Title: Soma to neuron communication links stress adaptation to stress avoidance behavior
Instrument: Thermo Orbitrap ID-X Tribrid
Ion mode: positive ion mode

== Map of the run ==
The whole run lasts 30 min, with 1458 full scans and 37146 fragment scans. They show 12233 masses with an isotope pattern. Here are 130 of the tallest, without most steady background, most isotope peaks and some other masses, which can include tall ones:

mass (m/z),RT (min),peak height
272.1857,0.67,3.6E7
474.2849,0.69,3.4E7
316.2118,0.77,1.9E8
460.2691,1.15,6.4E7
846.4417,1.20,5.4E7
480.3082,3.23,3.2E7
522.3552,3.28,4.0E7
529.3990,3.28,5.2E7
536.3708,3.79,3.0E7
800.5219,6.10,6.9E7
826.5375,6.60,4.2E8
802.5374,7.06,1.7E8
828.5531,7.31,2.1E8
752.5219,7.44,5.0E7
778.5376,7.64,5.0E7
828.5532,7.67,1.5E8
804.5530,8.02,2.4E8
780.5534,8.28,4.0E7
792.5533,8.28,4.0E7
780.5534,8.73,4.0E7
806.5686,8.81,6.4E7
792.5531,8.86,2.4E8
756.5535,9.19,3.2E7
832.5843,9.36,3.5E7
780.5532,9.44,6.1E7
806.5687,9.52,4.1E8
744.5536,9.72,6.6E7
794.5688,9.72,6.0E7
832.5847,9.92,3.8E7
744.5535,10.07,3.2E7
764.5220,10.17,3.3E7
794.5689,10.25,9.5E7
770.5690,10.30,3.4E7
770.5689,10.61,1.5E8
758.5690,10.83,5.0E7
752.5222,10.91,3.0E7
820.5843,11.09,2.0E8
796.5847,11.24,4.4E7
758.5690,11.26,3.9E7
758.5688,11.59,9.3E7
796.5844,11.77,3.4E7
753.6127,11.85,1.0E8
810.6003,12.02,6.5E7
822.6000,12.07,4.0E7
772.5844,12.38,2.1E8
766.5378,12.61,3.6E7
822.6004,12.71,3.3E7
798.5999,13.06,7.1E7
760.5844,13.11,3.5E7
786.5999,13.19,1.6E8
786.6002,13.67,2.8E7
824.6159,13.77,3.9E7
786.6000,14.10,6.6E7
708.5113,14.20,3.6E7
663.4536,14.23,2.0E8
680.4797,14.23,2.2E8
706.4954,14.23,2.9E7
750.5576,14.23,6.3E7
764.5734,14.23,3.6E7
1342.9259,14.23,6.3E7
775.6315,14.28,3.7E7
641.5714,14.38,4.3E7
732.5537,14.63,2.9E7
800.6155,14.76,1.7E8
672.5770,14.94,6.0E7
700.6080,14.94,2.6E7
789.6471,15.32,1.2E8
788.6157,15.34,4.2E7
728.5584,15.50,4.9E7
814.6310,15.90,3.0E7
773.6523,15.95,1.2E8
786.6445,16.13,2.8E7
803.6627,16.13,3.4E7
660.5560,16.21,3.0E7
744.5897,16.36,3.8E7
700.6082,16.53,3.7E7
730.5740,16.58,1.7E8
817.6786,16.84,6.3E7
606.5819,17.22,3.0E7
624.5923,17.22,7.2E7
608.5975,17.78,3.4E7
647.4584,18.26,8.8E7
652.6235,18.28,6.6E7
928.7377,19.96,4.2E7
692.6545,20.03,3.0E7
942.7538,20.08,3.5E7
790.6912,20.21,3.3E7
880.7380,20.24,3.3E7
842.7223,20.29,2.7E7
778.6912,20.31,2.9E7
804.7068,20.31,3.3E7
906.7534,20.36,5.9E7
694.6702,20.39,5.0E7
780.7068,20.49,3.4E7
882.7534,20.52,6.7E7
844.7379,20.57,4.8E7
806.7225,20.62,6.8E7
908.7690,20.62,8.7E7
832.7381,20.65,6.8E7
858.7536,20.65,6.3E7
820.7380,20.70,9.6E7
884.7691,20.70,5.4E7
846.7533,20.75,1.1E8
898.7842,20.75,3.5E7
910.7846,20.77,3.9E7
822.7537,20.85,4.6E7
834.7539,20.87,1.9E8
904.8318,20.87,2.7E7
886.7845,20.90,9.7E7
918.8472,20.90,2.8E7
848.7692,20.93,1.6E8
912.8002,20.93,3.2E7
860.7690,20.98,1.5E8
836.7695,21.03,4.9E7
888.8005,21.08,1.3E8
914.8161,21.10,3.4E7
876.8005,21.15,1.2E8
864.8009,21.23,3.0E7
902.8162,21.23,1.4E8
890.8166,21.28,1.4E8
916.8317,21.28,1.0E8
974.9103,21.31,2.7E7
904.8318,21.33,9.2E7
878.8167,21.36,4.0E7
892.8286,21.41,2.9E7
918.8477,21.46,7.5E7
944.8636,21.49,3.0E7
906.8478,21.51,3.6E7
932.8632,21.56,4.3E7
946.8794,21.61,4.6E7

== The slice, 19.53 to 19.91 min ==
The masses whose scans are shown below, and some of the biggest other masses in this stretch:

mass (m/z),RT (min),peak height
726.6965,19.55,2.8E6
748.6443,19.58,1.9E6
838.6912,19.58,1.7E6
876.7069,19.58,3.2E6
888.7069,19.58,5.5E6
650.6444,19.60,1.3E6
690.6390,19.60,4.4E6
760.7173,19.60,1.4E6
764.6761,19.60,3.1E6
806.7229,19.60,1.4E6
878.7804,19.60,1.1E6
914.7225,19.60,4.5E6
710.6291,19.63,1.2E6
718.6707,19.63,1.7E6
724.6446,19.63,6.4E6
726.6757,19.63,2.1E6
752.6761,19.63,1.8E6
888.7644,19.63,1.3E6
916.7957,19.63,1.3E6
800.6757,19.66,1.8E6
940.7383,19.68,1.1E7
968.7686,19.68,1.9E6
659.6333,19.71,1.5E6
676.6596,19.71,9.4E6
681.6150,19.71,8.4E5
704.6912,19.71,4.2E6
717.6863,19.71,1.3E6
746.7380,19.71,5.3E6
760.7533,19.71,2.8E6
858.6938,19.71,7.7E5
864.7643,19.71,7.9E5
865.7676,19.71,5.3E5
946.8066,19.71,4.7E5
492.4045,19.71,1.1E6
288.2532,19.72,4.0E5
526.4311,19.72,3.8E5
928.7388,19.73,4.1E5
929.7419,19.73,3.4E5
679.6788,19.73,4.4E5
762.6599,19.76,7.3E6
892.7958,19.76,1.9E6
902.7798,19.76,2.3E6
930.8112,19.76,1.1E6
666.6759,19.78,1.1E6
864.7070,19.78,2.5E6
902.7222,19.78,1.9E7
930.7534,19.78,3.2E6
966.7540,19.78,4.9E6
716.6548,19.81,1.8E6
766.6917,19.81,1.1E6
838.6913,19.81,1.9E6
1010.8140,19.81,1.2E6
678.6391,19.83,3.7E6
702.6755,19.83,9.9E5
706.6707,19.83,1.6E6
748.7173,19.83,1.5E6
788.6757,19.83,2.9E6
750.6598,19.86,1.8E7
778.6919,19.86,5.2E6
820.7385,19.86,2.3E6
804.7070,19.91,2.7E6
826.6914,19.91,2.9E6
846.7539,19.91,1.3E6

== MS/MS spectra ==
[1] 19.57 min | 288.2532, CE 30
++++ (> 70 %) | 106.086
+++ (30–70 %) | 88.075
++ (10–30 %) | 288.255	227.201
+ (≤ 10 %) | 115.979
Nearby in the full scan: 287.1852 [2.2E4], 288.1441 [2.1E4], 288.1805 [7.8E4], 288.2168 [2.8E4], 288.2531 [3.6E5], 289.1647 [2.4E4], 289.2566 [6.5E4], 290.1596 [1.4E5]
[M+H]+ of C16H33NO3: Lauryl diethanolamide, CCCCCCCCCCCC(=O)N(CCO)CCO, or an isomer much like it. Estimated probability 0.99.
Structure candidates for C16H33NO3 [M+H]+, most likely first: Lauryl diethanolamide, CCCCCCCCCCCC(=O)N(CCO)CCO: 0.16; other: 0.84
Peak assignments: 288.255 = C16H34NO3+ (precursor); 106.086 = C4H12NO2+; 88.075 = C4H10NO+

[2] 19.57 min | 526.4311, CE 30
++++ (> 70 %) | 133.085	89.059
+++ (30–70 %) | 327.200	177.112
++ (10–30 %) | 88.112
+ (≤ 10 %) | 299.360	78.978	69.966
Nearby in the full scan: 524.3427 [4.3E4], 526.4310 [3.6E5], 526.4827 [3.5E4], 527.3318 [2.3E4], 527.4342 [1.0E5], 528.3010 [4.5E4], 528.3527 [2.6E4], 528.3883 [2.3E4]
C27H60NO8+; most likely C27H56O8 as [M+NH4]+. No structure assigned. Estimated probability 0.97.
Structure candidates for C27H56O8 [M+NH4]+, most likely first: CCCCCCCCCCCCCOCCOCCOCCOCCOCCOCCOCCO: 0.19; CCCCCCCCCCCC(C)OCCOCCOCCOCCOCCOCCOCCO (in silico): 0.10; other: 0.71
Peak assignments: 327.200 = C14H31O8+

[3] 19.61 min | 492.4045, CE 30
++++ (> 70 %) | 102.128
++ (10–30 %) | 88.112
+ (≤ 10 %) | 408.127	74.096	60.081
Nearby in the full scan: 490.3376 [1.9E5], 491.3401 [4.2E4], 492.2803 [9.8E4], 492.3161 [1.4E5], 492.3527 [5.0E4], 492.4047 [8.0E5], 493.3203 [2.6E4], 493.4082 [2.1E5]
Best ion formula, uncertain: C30H54NO4+. Estimated probability 0.65.
Peak assignments: 102.128 = C6H16N+; 88.112 = C5H14N+

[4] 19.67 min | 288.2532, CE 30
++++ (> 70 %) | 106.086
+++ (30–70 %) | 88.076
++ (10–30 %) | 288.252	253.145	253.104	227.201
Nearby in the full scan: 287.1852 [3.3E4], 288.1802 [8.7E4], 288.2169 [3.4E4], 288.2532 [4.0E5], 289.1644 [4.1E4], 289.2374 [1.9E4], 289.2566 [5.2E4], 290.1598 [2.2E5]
[M+H]+ of C16H33NO3: Lauryl diethanolamide, CCCCCCCCCCCC(=O)N(CCO)CCO, or an isomer much like it. Estimated probability 0.98.
Structure candidates for C16H33NO3 [M+H]+, most likely first: Lauryl diethanolamide, CCCCCCCCCCCC(=O)N(CCO)CCO: 0.16; other: 0.84
Peak assignments: 288.252 = C16H34NO3+ (precursor); 227.201 = C14H27O2+ (loss of C2H7NO); 106.086 = C4H12NO2+; 88.076 = C4H10NO+

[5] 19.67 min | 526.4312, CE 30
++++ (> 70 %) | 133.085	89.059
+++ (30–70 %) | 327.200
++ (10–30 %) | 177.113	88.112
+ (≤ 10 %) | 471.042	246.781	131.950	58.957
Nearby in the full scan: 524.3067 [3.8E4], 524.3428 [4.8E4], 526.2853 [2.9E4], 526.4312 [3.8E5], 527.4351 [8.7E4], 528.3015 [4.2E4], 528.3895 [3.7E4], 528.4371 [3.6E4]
Ion formula C27H60NO8+; adduct and structure open. Estimated probability 0.99.
Peak assignments: 327.200 = C14H31O8+

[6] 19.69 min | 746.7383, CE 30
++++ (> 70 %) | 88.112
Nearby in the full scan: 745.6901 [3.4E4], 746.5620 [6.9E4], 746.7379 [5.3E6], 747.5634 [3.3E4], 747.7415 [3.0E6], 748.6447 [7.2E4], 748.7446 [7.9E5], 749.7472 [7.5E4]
Best ion formula, uncertain: C49H96NO3+. A better scan would help confirm this. Estimated probability 0.74.
Peak assignments: 88.112 = C5H14N+

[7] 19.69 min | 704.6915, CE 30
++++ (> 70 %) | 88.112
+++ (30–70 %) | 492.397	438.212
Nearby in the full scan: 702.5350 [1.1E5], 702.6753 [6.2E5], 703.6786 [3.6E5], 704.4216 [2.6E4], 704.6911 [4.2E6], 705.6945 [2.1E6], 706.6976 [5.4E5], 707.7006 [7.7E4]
Best ion formula, uncertain: C46H90NO3+. A better scan would help confirm this.

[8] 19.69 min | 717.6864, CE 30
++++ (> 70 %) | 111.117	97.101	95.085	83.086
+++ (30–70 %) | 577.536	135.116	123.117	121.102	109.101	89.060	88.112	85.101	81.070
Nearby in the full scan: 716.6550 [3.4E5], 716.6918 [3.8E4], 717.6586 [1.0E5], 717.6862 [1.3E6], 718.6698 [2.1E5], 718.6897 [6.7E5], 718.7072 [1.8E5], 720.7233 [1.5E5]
Best ion formula, uncertain: C46H89N2O3+. Another ion of the same compound would help confirm this. Estimated probability 0.58.
Peak assignments: 135.116 = C10H15+; 123.117 = C9H15+; 121.102 = C9H13+; 111.117 = C8H15+; 109.101 = C8H13+; 97.101 = C7H13+; 95.085 = C7H11+; 88.112 = C5H14N+; 85.101 = C6H13+; 83.086 = C6H11+; 81.070 = C6H9+

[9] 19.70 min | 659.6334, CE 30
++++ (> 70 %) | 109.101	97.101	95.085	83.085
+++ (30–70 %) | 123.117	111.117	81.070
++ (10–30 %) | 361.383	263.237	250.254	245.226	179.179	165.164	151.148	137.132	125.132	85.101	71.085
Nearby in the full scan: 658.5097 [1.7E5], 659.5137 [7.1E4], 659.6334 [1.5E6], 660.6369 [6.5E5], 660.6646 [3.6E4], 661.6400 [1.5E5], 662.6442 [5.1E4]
Best ion formula, uncertain: C44H83O3+. Another ion of the same compound would help confirm this. Estimated probability 0.85.
Peak assignments: 263.237 = C18H31O+; 245.226 = C18H29+; 179.179 = C13H23+; 165.164 = C12H21+; 151.148 = C11H19+; 137.132 = C10H17+; 125.132 = C9H17+; 123.117 = C9H15+; 111.117 = C8H15+; 109.101 = C8H13+; 97.101 = C7H13+; 95.085 = C7H11+; 85.101 = C6H13+; 83.085 = C6H11+; 81.070 = C6H9+; 71.085 = C5H11+

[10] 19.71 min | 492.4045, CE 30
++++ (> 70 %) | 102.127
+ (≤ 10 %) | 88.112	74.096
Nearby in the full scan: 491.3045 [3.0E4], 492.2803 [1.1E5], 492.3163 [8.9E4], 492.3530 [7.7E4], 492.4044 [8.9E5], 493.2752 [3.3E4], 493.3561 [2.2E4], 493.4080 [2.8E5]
Best ion formula, uncertain: C30H54NO4+. Estimated probability 0.65.
Peak assignments: 102.127 = C6H16N+; 88.112 = C5H14N+

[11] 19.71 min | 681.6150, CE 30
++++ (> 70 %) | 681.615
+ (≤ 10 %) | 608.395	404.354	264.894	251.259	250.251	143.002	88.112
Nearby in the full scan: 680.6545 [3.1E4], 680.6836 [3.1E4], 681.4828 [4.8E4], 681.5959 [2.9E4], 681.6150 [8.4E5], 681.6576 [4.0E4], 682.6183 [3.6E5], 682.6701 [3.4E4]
Appears at about the same time as scan 9, and together they fit one molecule, C44H82O3, as [M+H]+ there and [M+Na]+ here. So this ion is probably C44H82NaO3+.

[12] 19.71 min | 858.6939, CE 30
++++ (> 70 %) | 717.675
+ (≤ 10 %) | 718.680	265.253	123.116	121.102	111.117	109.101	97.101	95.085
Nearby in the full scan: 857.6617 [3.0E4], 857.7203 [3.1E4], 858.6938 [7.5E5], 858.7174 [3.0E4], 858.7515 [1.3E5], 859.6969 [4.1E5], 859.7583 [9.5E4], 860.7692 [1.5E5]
Lipid: PE 44:1 (C49H96NO8P, [M+H]+).
Peak assignments: 717.675 = C47H89O4+; 265.253 = C18H33O+; 121.102 = C9H13+; 109.101 = C8H13+; 97.101 = C7H13+; 95.085 = C7H11+

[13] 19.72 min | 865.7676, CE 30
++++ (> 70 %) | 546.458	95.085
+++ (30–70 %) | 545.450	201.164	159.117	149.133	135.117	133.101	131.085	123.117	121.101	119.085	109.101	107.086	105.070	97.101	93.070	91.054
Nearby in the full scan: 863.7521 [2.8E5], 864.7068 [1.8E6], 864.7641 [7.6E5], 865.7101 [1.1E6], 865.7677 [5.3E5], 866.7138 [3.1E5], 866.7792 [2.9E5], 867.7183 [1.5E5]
Small ions: 135.117 C10H15+, 133.101 C10H13+, 131.085 C10H11+, 121.101 C9H13+, 119.085 C9H11+, 109.101 C8H13+, 107.086 C8H11+, 97.101 C7H13+, 95.085 C7H11+, 93.070 C7H9+, 91.054 C7H7+. Commonly read as 91.054 (benzyl or tropylium), though other structures fit. The spectrum may be mixed.

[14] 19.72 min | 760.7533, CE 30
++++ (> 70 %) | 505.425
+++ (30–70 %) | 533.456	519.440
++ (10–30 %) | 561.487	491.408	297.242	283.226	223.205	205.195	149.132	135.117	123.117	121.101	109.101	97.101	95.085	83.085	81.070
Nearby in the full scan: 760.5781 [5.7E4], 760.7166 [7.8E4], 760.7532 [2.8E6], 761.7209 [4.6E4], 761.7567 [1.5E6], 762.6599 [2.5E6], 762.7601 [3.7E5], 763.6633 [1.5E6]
Small ions: 149.132 C11H17+, 135.117 C10H15+, 123.117 C9H15+, 121.101 C9H13+, 109.101 C8H13+, 97.101 C7H13+, 95.085 C7H11+, 83.085 C6H11+, 81.070 C6H9+.

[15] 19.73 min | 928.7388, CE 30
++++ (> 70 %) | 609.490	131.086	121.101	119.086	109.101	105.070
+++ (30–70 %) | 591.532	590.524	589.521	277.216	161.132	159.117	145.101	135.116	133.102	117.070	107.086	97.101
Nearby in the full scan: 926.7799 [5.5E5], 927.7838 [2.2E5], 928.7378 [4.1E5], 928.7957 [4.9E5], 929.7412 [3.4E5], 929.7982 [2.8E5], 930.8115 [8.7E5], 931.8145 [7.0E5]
Ion formula C60H98NO6+; adduct and structure open. Estimated probability 1.00.
Peak assignments: 609.490 = C43H63NO+•; 591.532 = C38H71O4+; 589.521 = C41H67NO+•; 277.216 = C18H29O2+; 161.132 = C12H17+; 159.117 = C12H15+; 145.101 = C11H13+; 135.116 = C10H15+; 133.102 = C10H13+; 131.086 = C10H11+; 121.101 = C9H13+; 119.086 = C9H11+; 117.070 = C9H9+; 109.101 = C8H13+; 107.086 = C8H11+; 105.070 = C8H9+; 97.101 = C7H13+

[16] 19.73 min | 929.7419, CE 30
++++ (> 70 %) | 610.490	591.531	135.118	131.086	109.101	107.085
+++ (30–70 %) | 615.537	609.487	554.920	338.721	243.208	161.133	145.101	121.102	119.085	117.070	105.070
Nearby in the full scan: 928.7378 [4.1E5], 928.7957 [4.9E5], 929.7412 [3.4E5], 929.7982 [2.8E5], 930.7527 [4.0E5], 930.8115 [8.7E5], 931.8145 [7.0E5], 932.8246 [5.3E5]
Ion formula C60H98NO6+; adduct and structure open. Estimated probability 0.97. Class: Glycerolipids. What was isolated is the M+1 isotope of that ion.

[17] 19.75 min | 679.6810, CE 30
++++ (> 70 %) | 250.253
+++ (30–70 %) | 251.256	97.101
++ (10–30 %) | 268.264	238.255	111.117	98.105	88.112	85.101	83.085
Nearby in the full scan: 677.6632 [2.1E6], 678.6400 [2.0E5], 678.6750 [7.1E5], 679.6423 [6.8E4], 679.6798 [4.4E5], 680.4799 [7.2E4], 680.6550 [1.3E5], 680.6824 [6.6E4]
Best ion formula, uncertain: C44H88NO3+. What was isolated is the M+1 isotope of that ion. Estimated probability 0.70.

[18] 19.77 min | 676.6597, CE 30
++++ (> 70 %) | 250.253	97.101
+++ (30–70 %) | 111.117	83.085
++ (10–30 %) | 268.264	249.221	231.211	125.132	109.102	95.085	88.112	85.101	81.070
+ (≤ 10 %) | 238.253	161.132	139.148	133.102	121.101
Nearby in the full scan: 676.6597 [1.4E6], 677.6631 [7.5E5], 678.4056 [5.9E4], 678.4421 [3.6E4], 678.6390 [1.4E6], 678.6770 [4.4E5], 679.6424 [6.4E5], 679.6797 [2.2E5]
Comes out with scan 9, and together they fit one molecule, C44H82O3, as [M+H]+ there and [M+NH4]+ here. So this ion is probably C44H86NO3+.
Peak assignments: 250.253 = C17H32N+; 249.221 = C17H29O+; 238.253 = C16H32N+; 231.211 = C17H27+; 161.132 = C12H17+; 139.148 = C10H19+; 133.102 = C10H13+; 125.132 = C9H17+; 121.101 = C9H13+; 111.117 = C8H15+; 109.102 = C8H13+; 97.101 = C7H13+; 95.085 = C7H11+; 88.112 = C5H14N+; 85.101 = C6H13+; 83.085 = C6H11+; 81.070 = C6H9+

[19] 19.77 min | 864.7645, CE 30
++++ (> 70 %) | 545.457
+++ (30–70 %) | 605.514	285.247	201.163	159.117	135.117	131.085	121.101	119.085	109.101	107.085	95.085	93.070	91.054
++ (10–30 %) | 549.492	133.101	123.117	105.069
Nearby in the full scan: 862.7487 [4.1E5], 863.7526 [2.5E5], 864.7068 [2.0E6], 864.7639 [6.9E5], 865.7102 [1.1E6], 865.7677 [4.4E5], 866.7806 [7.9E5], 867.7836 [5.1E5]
Ion formula C53H102NO7+; adduct and structure open. Estimated probability 0.92. Class: Glycerolipids. A better scan would help confirm this. The spectrum may be mixed.
Peak assignments: 605.514 = C38H69O5+; 201.163 = C15H21+; 159.117 = C12H15+; 135.117 = C10H15+; 133.101 = C10H13+; 131.085 = C10H11+; 123.117 = C9H15+; 121.101 = C9H13+; 119.085 = C9H11+; 109.101 = C8H13+; 107.085 = C8H11+; 105.069 = C8H9+; 95.085 = C7H11+; 93.070 = C7H9+; 91.054 = C7H7+

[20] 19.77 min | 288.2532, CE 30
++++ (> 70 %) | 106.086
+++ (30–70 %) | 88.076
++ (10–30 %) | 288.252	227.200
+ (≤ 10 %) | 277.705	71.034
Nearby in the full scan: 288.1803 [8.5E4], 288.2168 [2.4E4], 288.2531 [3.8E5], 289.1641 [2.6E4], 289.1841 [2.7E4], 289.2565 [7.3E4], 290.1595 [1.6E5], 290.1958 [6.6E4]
[M+H]+ of C16H33NO3: Lauryl diethanolamide, CCCCCCCCCCCC(=O)N(CCO)CCO, or an isomer much like it. Estimated probability 0.99.
Structure candidates for C16H33NO3 [M+H]+, most likely first: Lauryl diethanolamide, CCCCCCCCCCCC(=O)N(CCO)CCO: 0.16; other: 0.84
Peak assignments: 288.252 = C16H34NO3+ (precursor); 227.200 = C14H27O2+ (loss of C2H7NO); 106.086 = C4H12NO2+; 88.076 = C4H10NO+

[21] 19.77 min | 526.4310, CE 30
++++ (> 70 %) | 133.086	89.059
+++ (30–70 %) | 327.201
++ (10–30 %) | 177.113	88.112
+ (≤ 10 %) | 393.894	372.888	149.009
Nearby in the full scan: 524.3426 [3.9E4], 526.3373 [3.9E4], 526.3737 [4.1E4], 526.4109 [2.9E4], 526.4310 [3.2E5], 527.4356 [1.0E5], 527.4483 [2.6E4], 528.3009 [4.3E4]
Ion formula C27H60NO8+; adduct and structure open. Estimated probability 0.99.
Peak assignments: 327.201 = C14H31O8+

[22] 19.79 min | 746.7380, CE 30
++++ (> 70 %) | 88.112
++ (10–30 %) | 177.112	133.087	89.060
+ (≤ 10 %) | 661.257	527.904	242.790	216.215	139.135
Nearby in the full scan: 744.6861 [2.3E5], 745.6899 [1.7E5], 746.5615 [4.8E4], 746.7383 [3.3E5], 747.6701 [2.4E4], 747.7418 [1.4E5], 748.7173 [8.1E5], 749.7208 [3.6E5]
Best ion formula, uncertain: C49H96NO3+. A better scan would help confirm this. Estimated probability 0.74.
Peak assignments: 88.112 = C5H14N+

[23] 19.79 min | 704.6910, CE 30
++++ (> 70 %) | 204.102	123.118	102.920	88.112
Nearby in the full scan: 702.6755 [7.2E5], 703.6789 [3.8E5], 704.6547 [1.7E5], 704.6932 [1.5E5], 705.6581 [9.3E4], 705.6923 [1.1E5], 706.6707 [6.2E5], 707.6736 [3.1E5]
Best ion formula, uncertain: C46H90NO3+. A better scan would help confirm this. The spectrum may be mixed.

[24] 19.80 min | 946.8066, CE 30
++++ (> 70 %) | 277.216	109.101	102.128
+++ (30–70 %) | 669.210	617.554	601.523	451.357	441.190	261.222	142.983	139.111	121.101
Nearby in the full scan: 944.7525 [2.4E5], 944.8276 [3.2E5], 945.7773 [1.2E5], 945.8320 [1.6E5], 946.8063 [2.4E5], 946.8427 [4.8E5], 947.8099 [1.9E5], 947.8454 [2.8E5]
Best ion formula, uncertain: C58H108NO8+. A better scan would help confirm this. Estimated probability 0.77. The spectrum may be mixed.
Peak assignments: 451.357 = C31H47O2+; 277.216 = C18H29O2+; 139.111 = C9H15O+; 121.101 = C9H13+; 109.101 = C8H13+

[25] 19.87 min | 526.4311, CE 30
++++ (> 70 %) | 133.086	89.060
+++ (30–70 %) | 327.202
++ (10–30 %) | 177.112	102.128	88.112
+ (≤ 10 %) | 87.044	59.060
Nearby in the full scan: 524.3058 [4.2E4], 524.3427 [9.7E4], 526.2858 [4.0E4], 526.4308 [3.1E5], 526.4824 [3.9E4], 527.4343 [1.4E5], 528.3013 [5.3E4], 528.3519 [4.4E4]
C27H60NO8+; most likely C27H56O8 as [M+NH4]+. No structure assigned. Estimated probability 0.97. Class: Organooxygen compounds.
Structure candidates for C27H56O8 [M+NH4]+, most likely first: CCCCCCCCCCCCCOCCOCCOCCOCCOCCOCCOCCO: 0.19; CCCCCCCCCCCC(C)OCCOCCOCCOCCOCCOCCOCCO (in silico): 0.10; other: 0.71
Peak assignments: 327.202 = C14H31O8+; 87.044 = C4H7O2+

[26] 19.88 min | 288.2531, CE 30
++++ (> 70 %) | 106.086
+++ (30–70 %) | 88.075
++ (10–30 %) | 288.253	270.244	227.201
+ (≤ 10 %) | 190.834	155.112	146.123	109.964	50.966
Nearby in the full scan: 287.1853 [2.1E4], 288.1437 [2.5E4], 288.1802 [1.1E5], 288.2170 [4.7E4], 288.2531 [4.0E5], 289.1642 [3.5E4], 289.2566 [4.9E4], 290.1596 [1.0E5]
[M+H]+ of C16H33NO3: Lauryl diethanolamide, CCCCCCCCCCCC(=O)N(CCO)CCO, or an isomer much like it. Estimated probability 0.97.
Structure candidates for C16H33NO3 [M+H]+, most likely first: Lauryl diethanolamide, CCCCCCCCCCCC(=O)N(CCO)CCO: 0.16; other: 0.84
Peak assignments: 288.253 = C16H34NO3+ (precursor); 227.201 = C14H27O2+ (loss of C2H7NO); 106.086 = C4H12NO2+; 88.075 = C4H10NO+

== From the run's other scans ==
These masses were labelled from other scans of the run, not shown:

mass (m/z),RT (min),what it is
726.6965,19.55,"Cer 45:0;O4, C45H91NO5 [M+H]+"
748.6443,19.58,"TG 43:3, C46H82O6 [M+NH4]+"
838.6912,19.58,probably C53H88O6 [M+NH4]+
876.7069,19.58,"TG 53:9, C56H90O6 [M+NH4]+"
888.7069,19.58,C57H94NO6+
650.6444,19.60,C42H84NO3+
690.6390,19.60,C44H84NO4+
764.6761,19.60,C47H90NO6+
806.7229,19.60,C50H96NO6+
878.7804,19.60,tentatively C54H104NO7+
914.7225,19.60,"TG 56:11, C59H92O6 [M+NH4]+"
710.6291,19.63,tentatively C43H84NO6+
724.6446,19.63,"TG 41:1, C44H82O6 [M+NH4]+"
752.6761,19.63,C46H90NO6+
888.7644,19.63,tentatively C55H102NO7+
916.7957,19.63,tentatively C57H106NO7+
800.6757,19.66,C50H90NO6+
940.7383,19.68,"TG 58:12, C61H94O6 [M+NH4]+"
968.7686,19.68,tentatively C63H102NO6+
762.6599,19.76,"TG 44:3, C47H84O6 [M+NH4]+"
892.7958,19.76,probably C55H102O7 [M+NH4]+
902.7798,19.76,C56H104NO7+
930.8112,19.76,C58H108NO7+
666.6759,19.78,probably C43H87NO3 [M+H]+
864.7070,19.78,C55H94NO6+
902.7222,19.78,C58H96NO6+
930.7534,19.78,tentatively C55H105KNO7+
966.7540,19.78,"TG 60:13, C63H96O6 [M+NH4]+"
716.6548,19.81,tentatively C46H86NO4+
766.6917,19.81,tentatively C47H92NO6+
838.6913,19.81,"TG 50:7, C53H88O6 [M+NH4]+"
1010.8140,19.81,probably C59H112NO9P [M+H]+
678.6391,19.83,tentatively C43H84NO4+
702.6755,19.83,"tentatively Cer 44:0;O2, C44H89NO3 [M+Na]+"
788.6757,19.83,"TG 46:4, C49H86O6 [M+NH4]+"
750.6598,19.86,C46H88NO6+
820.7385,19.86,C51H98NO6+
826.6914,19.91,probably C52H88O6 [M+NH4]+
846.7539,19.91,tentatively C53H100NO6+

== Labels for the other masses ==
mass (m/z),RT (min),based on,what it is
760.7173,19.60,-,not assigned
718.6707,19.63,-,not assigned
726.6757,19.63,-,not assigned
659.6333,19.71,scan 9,"tentatively C44H83O3+, which with 681.6150 and 676.6596 fits [M+H]+ of C44H82O3"
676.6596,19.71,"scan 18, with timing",probably [M+NH4]+ of the molecule that gives 659.6333 (tentatively C44H82O3)
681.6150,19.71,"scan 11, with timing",probably [M+Na]+ of the molecule that gives 659.6333 (tentatively C44H82O3)
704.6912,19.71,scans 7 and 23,tentatively C46H90NO3+
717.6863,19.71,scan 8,tentatively C46H89N2O3+
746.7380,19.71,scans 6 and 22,tentatively C49H96NO3+
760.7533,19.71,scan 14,not assigned
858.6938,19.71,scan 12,"PE 44:1, C49H96NO8P [M+H]+"
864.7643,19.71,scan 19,probably C53H102NO7+ (the spectrum may be mixed)
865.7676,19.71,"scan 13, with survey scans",probably an isotope peak of 864.7643
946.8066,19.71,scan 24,tentatively C58H108NO8+ (the spectrum may be mixed)
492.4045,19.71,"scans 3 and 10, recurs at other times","tentatively C30H54NO4+ (perhaps background, or a peak's tail)"
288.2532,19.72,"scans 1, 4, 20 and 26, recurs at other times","Lauryl diethanolamide or an isomer, C16H33NO3 [M+H]+, usually a lab contaminant (perhaps background, or a peak's tail)"
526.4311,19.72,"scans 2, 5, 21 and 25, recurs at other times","probably C27H56O8 [M+NH4]+ (perhaps background, or a peak's tail)"
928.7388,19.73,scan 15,C60H98NO6+
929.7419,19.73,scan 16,perhaps an isotope peak of C60H98NO6+
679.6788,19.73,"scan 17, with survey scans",probably an isotope peak of 676.6596
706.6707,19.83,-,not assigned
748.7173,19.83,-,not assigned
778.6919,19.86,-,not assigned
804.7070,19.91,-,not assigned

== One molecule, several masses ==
- At 19.71 min, 3 masses probably come from one molecule, C44H82O3: 659.6333 [M+H]+, 681.6150 [M+Na]+ and 676.6596 [M+NH4]+.